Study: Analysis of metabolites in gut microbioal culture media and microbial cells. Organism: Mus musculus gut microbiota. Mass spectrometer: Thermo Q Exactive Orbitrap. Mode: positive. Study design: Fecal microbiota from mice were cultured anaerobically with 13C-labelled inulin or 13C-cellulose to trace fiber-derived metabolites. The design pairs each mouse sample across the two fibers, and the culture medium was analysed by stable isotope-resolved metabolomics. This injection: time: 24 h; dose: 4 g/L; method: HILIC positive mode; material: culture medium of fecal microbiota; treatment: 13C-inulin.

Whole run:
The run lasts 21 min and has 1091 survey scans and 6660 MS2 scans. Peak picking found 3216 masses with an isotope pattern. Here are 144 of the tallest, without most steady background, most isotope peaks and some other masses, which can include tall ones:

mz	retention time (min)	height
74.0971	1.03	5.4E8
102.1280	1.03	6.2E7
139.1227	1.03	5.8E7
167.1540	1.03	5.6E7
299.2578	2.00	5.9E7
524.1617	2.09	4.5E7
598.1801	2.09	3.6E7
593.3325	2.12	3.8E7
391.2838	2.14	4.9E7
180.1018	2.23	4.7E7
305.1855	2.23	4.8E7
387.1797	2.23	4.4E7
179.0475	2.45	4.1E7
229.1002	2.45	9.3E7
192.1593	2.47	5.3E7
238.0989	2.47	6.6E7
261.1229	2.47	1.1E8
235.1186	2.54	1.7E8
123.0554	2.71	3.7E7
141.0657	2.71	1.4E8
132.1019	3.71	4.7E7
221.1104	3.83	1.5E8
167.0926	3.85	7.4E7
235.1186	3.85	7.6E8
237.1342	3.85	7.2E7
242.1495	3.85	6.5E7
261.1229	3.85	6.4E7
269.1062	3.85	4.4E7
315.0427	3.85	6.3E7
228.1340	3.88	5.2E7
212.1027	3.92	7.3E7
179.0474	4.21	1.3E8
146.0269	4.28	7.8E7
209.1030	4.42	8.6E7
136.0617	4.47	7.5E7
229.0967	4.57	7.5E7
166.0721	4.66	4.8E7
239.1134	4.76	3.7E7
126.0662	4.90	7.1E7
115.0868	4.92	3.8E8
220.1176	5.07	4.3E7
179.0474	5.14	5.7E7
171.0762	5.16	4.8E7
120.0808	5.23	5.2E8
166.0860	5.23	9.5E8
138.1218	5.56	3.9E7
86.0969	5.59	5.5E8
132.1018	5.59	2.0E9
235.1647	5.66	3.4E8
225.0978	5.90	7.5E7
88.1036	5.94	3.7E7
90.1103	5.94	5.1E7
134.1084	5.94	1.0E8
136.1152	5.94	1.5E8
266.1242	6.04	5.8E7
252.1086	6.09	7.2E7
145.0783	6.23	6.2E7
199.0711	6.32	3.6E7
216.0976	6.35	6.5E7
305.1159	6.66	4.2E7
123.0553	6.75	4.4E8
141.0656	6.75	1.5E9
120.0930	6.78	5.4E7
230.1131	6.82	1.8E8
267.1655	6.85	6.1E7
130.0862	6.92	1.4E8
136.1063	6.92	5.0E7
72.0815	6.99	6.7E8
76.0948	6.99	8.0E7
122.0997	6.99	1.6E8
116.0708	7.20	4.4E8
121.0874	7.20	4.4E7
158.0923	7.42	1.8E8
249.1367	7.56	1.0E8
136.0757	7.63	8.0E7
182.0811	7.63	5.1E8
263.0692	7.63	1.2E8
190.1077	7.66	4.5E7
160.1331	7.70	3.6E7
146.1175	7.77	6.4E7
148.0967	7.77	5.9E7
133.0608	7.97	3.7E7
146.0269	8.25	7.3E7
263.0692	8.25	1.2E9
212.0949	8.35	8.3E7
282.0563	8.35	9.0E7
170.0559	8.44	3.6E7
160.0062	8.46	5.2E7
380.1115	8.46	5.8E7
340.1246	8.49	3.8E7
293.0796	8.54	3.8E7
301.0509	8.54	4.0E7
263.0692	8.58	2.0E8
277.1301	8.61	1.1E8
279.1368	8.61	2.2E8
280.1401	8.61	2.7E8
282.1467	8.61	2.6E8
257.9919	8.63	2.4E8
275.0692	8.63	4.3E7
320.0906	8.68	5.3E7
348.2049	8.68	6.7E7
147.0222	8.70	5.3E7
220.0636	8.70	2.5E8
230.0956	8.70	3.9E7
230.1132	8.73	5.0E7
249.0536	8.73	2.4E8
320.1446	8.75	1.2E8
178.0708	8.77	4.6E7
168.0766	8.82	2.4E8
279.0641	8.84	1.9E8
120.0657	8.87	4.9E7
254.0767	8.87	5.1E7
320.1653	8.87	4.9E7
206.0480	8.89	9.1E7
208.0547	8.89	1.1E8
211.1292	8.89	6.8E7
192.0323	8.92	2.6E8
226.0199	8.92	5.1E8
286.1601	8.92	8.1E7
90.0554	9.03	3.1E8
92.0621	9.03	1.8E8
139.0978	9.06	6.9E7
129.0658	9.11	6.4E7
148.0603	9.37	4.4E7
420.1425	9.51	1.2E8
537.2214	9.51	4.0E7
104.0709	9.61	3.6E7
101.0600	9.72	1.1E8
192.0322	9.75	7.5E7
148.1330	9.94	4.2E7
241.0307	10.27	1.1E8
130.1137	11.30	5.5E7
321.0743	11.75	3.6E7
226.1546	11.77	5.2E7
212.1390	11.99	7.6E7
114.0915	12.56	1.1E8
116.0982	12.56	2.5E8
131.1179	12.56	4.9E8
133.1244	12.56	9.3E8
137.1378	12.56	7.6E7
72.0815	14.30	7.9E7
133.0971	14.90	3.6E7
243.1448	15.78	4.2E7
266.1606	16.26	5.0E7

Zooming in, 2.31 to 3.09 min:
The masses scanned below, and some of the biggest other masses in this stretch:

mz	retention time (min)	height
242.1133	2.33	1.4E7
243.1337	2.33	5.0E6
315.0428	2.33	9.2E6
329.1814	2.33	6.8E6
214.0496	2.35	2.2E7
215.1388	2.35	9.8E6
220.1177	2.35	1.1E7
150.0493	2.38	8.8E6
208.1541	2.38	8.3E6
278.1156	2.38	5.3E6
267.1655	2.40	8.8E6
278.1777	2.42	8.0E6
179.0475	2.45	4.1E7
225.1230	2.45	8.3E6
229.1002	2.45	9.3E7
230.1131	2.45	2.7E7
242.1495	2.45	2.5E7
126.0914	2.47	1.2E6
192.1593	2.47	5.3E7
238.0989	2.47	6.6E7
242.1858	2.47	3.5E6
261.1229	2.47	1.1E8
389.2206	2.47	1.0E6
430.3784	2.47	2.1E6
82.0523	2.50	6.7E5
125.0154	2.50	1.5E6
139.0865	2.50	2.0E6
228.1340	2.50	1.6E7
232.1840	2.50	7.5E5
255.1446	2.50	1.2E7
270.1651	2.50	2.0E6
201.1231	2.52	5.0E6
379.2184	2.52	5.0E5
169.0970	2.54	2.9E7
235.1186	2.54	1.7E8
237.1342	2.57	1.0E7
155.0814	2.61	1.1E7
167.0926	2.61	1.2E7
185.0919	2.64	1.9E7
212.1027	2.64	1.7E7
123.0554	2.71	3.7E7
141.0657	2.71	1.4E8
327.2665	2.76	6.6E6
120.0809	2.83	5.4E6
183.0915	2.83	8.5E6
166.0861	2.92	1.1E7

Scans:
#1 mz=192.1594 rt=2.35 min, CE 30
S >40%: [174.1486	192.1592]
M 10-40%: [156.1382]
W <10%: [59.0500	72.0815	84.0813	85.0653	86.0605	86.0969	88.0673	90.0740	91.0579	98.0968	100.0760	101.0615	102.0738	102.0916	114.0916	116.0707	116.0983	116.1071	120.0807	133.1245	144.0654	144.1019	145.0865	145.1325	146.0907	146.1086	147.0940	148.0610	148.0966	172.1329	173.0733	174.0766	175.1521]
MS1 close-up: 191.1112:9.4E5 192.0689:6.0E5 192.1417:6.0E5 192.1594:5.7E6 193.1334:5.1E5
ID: The ion is C9H22NO3+. This scan alone may not settle the call.
Annotated peaks:
  59.0500 = C3H7O+
  72.0815 = C4H10N+
  84.0813 = C5H10N+
  86.0969 = C5H12N+
  98.0968 = C6H12N+
  100.0760 = C5H10NO+
  102.0916 = C5H12NO+ (C4H10O2 lost)
  116.1071 = C6H14NO+ (C3H8O2 lost)
  144.1019 = C7H14NO2+
  156.1382 = C9H18NO+ (2 H2O lost)
  174.1486 = C9H20NO2+ (H2O lost)
  192.1592 = precursor

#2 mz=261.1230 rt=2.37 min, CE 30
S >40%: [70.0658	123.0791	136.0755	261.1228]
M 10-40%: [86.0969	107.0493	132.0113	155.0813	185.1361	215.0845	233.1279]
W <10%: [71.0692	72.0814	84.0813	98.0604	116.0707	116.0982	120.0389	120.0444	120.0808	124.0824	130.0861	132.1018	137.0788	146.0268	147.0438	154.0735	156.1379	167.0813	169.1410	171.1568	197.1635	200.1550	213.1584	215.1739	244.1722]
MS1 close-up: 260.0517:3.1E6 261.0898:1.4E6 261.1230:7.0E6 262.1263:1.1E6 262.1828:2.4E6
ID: cyclo(tyrosyl-prolyl), O=C1NC(Cc2ccc(O)cc2)C(=O)N2CCCC12 or a close isomer (C14H16N2O3, [M+H]+). Class: Carboxylic acids and derivatives.
Ranked candidates for C14H16N2O3 [M+H]+:
  cyclo(tyrosyl-prolyl), O=C1NC(Cc2ccc(O)cc2)C(=O)N2CCCC12: 15%
  not listed: 85%
Annotated peaks:
  70.0658 = C4H8N+
  84.0813 = C5H10N+
  86.0969 = C5H12N+
  98.0604 = C5H8NO+
  107.0493 = C7H7O+
  116.0707 = C5H10NO2+
  120.0444 = C7H6NO+
  120.0808 = C8H10N+
  130.0861 = C6H12NO2+
  136.0755 = C8H10NO+
  147.0438 = C9H7O2+
  155.0813 = C7H11N2O2+
  233.1279 = C13H17N2O2+ (CO lost)
  261.1228 = precursor

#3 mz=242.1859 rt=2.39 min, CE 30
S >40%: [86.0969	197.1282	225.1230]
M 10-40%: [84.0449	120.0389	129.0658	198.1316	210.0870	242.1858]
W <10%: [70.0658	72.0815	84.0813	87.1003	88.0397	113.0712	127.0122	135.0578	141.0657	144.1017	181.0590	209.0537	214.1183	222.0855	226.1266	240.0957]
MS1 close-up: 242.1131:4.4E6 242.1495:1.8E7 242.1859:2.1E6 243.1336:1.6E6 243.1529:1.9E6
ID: Best ion formula, uncertain: C12H24N3O2+. The call may need more than this one scan. The spectrum may be mixed.
Annotated peaks:
  84.0449 = C4H6NO+
  86.0969 = C5H12N+
  129.0658 = C5H9N2O2+
  141.0657 = C6H9N2O2+
  144.1017 = C7H14NO2+ (C5H10N2 lost)
  197.1282 = C10H17N2O2+ (C2H7N lost)
  242.1858 = precursor

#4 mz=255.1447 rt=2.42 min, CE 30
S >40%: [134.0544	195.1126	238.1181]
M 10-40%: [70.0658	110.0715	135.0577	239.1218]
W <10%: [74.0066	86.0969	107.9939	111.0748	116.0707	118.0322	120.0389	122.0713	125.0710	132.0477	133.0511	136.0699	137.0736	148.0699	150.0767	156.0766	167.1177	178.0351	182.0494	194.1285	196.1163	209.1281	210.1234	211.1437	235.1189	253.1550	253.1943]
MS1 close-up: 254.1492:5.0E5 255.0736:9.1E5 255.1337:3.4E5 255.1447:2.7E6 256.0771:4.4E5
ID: C11H19N4O3+; most likely C11H18N4O3 as [M+H]+. No structure assigned.
Ranked candidates for C11H18N4O3 [M+H]+:
  NC(=O)NCCCC1NC(=O)C2CCCN2C1=O (in silico): 10%
  not listed: 90%
Annotated peaks:
  70.0658 = C4H8N+
  110.0715 = C5H8N3+
  156.0766 = C6H10N3O2+ (C5H9NO lost)
  195.1126 = C10H15N2O2+ (CH4N2O lost)
  238.1181 = C11H16N3O3+ (NH3 lost)

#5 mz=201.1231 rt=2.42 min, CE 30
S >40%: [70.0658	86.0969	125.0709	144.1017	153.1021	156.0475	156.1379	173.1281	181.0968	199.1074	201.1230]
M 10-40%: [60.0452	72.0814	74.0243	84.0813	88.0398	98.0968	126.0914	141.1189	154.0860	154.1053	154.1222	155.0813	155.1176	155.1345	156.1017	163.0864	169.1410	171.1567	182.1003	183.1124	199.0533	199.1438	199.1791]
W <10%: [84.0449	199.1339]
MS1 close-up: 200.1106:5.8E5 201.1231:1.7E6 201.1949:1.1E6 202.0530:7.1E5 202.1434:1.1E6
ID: C9H17N2O3+; most likely C9H16N2O3 as [M+H]+. No structure assigned.
Annotated peaks:
  60.0452 = C2H6NO+
  70.0658 = C4H8N+
  72.0814 = C4H10N+
  74.0243 = C2H4NO2+
  84.0449 = C4H6NO+
  84.0813 = C5H10N+
  86.0969 = C5H12N+
  88.0398 = C3H6NO2+
  98.0968 = C6H12N+
  125.0709 = C6H9N2O+ (C3H8O2 lost)
  126.0914 = C7H12NO+ (C2H5NO2 lost)
  144.1017 = C7H14NO2+ (C2H3NO lost)
  153.1021 = C8H13N2O+ (CH4O2 lost)
  154.0860 = C8H12NO2+ (CH5NO lost)
  155.0813 = C7H11N2O2+ (C2H6O lost)
  155.1176 = C8H15N2O+ (CH2O2 lost)
  156.1017 = C8H14NO2+ (CH3NO lost)
  173.1281 = C8H17N2O2+ (CO lost)
  183.1124 = C9H15N2O2+ (H2O lost)
  201.1230 = precursor

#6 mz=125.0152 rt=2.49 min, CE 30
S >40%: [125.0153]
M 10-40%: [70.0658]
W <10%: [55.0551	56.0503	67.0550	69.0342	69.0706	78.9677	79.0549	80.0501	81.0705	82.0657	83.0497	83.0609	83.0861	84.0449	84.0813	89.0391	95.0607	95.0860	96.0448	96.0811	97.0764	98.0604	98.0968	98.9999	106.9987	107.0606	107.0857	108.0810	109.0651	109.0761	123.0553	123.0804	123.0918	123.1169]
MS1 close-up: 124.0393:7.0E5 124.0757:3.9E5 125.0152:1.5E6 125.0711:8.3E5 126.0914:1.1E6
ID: Precursor loses HCl to 89.0391. Low-mass fragments fit 89.0391 C7H5+.

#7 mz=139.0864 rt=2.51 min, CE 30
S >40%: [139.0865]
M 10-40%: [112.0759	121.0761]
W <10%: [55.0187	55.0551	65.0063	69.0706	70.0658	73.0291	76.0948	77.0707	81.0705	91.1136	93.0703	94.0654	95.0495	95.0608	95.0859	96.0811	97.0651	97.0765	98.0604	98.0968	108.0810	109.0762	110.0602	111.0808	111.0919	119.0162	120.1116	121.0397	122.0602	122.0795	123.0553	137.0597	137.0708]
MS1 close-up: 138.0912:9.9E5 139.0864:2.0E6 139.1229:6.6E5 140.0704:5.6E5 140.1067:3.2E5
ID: The ion is C7H11N2O+.
Annotated peaks:
  55.0187 = C3H3O+ (C4H8N2 lost)
  55.0551 = C4H7+ (C3H4N2O lost)
  69.0706 = C5H9+ (C2H2N2O lost)
  70.0658 = C4H8N+ (C3H3NO lost)
  81.0705 = C6H9+ (CH2N2O lost)
  94.0654 = C6H8N+ (CH3NO lost)
  95.0495 = C6H7O+ (CH4N2 lost)
  95.0608 = C5H7N2+ (C2H4O lost)
  96.0811 = C6H10N+ (HNCO lost)
  97.0651 = C6H9O+ (CH2N2 lost)
  97.0765 = C5H9N2+ (C2H2O lost)
  98.0604 = C5H8NO+ (C2H3N lost)
  109.0762 = C6H9N2+ (CH2O lost)
  110.0602 = C6H8NO+ (CH3N lost)
  111.0919 = C6H11N2+ (CO lost)
  112.0759 = C6H10NO+ (HCN lost)
  121.0761 = C7H9N2+ (H2O lost)
  122.0602 = C7H8NO+ (NH3 lost)
  123.0553 = C6H7N2O+ (CH4 lost)
  139.0865 = precursor

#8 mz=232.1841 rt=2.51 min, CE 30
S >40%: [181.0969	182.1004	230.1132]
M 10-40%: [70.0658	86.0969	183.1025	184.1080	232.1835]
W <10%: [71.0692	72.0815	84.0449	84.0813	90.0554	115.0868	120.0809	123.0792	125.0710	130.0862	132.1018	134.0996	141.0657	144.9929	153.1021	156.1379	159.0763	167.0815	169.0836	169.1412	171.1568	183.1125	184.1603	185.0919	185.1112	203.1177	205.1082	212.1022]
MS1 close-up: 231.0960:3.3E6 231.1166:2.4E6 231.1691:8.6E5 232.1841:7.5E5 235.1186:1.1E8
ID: Low-mass fragments fit 86.0969 C5H12N+, 72.0815 C4H10N+, 70.0658 C4H8N+. Often a marker: 86.0969 (leucine or isoleucine immonium), 70.0658 (proline immonium); isomers are possible.

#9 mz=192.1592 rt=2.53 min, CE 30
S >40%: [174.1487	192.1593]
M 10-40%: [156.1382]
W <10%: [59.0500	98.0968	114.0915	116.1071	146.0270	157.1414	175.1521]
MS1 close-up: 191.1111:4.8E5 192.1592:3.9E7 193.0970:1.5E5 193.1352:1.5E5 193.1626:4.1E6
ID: Neutral formula C9H21NO3 ([M+H]+); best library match Triisopropanolamine, SMILES CC(O)CN(CC(C)O)CC(C)O.
Annotated peaks:
  59.0500 = C3H7O+
  98.0968 = C6H12N+
  114.0915 = C6H12NO+
  116.1071 = C6H14NO+ (C3H8O2 lost)
  156.1382 = C9H18NO+ (2 H2O lost)
  174.1487 = C9H20NO2+ (H2O lost)
  192.1593 = precursor

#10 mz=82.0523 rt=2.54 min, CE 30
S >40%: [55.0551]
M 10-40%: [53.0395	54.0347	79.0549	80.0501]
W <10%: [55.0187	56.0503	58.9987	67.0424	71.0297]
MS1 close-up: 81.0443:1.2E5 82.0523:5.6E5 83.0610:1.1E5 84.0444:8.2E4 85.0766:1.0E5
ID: No confident match or formula.

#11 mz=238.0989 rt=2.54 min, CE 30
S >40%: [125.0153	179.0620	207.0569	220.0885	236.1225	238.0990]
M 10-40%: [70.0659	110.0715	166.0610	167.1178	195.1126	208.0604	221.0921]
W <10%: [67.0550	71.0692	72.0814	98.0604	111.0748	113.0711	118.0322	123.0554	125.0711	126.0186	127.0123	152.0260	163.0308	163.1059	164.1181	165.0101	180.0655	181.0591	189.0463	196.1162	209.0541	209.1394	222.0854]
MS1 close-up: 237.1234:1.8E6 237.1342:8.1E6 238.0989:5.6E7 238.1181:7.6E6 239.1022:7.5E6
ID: Ketamine, CNC1(c2ccccc2Cl)CCCCC1=O; C13H16ClNO, [M+H]+. No standard was run. Class: Benzene and substituted derivatives.
Ranked candidates for C13H16ClNO [M+H]+:
  Ketamine, CNC1(c2ccccc2Cl)CCCCC1=O: 95%
  not listed: 5%
Annotated peaks:
  67.0550 = C5H7+
  70.0659 = C4H8N+
  125.0153 = C7H6Cl+ chlorobenzyl
  152.0260 = C8H7ClN+ (C5H10O lost)
  163.0308 = C10H8Cl+ (C3H9NO lost)
  179.0620 = C11H12Cl+ (C2H5NO lost)
  189.0463 = C12H10Cl+
  207.0569 = C12H12ClO+ (CH5N lost)
  220.0885 = C13H15ClN+ (H2O lost)
  238.0990 = precursor

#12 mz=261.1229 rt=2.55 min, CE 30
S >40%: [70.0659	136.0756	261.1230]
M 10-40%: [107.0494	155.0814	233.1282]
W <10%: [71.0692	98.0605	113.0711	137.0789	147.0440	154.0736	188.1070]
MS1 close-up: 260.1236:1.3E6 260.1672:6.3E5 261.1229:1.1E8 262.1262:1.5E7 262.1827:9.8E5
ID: [M+H]+ of cyclo(tyrosyl-prolyl) (C14H16N2O3); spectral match. O=C1C(Cc2ccc(O)cc2)N=C(O)C2CCCN12.
Annotated peaks:
  70.0659 = C4H8N+ pyrrolinium (proline/pyrrolidine immonium)
  98.0605 = C5H8NO+
  107.0494 = C7H7O+ hydroxybenzyl
  113.0711 = C5H9N2O+
  136.0756 = C8H10NO+ tyrosine immonium
  147.0440 = C9H7O2+
  155.0814 = C7H11N2O2+ (*C1N=C(O)C2CCCN2C1=O)
  188.1070 = C12H14NO+ (C2H3NO2 lost)
  233.1282 = C13H17N2O2+ (CO lost)
  261.1230 = precursor

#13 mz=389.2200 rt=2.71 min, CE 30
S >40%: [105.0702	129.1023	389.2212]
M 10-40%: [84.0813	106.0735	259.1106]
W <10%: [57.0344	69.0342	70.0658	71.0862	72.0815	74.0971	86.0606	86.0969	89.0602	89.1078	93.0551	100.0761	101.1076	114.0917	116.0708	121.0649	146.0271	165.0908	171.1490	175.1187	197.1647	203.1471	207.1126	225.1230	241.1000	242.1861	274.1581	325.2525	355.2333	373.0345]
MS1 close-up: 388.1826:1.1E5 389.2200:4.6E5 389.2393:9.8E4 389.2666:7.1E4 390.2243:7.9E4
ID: Formula candidates: C18H34N2O5P+, score 0.10. Low-mass fragments fit 129.1023 C6H13N2O+, 121.0649 C8H9O+, 105.0702 C8H9+, 86.0969 C5H12N+, 84.0813 C5H10N+, 70.0658 C4H8N+. Often a marker: 84.0813 (lysine or pipecolate immonium); isomers are possible.

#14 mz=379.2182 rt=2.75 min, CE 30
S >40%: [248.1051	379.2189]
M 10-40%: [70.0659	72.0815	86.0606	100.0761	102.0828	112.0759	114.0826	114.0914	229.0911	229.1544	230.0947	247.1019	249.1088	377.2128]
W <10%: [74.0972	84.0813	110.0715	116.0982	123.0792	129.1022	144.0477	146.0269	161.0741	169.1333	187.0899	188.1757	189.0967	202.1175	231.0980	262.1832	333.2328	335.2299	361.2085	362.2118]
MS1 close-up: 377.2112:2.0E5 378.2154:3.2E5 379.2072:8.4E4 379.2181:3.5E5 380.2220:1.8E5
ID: Precursor loses H2O to 361.2085, CO2 to 335.2299. Low-mass fragments fit 129.1022 C6H13N2O+, 114.0914 C6H12NO+, 112.0759 C6H10NO+, 110.0715 C5H8N3+, 100.0761 C5H10NO+, 86.0606 C4H8NO+, 84.0813 C5H10N+, 74.0972 C4H12N+, 72.0815 C4H10N+, 70.0659 C4H8N+. Often a marker: 70.0659 (proline immonium); isomers are possible.

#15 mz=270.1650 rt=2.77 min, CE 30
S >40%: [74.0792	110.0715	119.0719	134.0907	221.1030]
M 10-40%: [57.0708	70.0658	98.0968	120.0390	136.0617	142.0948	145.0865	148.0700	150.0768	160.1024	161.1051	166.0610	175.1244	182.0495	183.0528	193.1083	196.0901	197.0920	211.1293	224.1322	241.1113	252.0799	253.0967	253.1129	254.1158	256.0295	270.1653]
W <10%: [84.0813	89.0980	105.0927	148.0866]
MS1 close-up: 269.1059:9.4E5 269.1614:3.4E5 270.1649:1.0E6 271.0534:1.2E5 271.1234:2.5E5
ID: Low-mass fragments fit 110.0715 C5H8N3+, 98.0968 C6H12N+, 84.0813 C5H10N+, 70.0658 C4H8N+. Often a marker: 110.0715 (histidine immonium); isomers are possible.

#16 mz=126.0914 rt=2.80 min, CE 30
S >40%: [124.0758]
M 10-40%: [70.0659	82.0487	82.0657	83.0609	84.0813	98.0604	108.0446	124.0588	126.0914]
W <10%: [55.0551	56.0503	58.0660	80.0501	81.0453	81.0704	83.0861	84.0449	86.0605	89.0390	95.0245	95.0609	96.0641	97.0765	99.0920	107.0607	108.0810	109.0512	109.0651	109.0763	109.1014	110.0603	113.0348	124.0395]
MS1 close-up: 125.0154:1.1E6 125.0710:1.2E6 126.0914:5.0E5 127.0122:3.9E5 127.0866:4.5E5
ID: The ion is C7H12NO+.

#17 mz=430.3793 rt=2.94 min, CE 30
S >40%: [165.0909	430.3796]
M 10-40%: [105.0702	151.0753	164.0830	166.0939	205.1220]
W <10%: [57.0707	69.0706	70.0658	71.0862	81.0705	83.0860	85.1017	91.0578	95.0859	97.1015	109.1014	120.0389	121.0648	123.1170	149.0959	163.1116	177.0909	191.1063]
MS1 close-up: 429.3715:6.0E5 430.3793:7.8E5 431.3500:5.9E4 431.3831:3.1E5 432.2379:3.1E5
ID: Low-mass fragments fit 121.0648 C8H9O+, 105.0702 C8H9+, 70.0658 C4H8N+.

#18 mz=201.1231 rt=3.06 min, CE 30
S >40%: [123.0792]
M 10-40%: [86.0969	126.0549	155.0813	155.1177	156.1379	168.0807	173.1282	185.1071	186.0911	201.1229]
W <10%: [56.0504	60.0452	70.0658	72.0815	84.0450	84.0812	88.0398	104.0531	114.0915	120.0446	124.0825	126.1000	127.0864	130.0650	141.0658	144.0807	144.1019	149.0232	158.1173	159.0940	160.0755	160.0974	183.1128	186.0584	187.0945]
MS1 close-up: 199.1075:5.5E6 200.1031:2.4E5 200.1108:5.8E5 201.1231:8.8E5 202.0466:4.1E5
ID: The ion is C9H17N2O3+. This scan alone may not settle the call.

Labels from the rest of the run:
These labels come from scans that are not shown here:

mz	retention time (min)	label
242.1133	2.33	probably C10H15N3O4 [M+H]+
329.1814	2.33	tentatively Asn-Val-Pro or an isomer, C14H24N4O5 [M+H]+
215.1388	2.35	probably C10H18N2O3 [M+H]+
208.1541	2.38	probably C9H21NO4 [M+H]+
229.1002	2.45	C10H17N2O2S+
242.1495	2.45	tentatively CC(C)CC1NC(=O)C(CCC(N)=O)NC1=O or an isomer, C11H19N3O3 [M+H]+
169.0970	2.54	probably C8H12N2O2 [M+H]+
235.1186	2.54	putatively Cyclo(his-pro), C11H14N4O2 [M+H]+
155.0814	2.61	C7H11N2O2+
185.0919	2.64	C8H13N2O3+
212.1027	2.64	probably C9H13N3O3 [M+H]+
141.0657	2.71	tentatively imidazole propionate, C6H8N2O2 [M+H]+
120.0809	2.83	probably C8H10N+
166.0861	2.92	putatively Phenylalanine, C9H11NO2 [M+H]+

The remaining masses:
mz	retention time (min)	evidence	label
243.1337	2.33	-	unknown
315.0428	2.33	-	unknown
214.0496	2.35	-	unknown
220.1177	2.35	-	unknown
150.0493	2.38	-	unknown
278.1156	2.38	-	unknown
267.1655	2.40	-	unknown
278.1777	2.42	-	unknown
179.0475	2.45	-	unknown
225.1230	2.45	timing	probably [M+H-NH3]+ of the molecule that gives 242.1495 (tentatively CC(C)CC1NC(=O)C(CCC(N)=O)NC1=O or an isomer)
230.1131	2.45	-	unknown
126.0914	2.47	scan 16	probably C7H12NO+
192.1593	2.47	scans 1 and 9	putatively Triisopropanolamine, C9H21NO3 [M+H]+, usually a lab contaminant
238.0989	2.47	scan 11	Ketamine, C13H16ClNO [M+H]+
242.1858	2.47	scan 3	tentatively C12H24N3O2+ (the spectrum may be mixed)
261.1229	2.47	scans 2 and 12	cyclo(tyrosyl-prolyl) or an isomer, C14H16N2O3 [M+H]+
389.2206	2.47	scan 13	unknown
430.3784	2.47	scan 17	unknown
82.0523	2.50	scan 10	unknown
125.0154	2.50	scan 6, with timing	probably an in-source fragment of the molecule that gives 238.0989 (Ketamine)
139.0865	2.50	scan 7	C7H11N2O+
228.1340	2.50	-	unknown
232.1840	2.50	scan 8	unknown
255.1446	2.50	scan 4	probably C11H18N4O3 [M+H]+
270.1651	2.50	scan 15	unknown
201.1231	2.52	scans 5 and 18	probably C9H16N2O3 [M+H]+
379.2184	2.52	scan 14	unknown
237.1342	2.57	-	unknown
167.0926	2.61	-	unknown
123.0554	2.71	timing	probably [M+H-H2O]+ of the molecule that gives 141.0657 (tentatively imidazole propionate)
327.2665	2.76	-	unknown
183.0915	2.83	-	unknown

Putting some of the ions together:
- At 2.45 min, 2 masses probably come from one molecule, tentatively CC(C)CC1NC(=O)C(CCC(N)=O)NC1=O or an isomer (C11H19N3O3): 242.1495 [M+H]+ and 225.1230 [M+H-NH3]+.
- At 2.47 min, 2 masses probably come from one molecule, Ketamine (C13H16ClNO): 238.0989 [M+H]+ and 125.0154 fragment.
- At 2.71 min, 2 masses probably come from one molecule, tentatively imidazole propionate (C6H8N2O2): 141.0657 [M+H]+ and 123.0554 [M+H-H2O]+.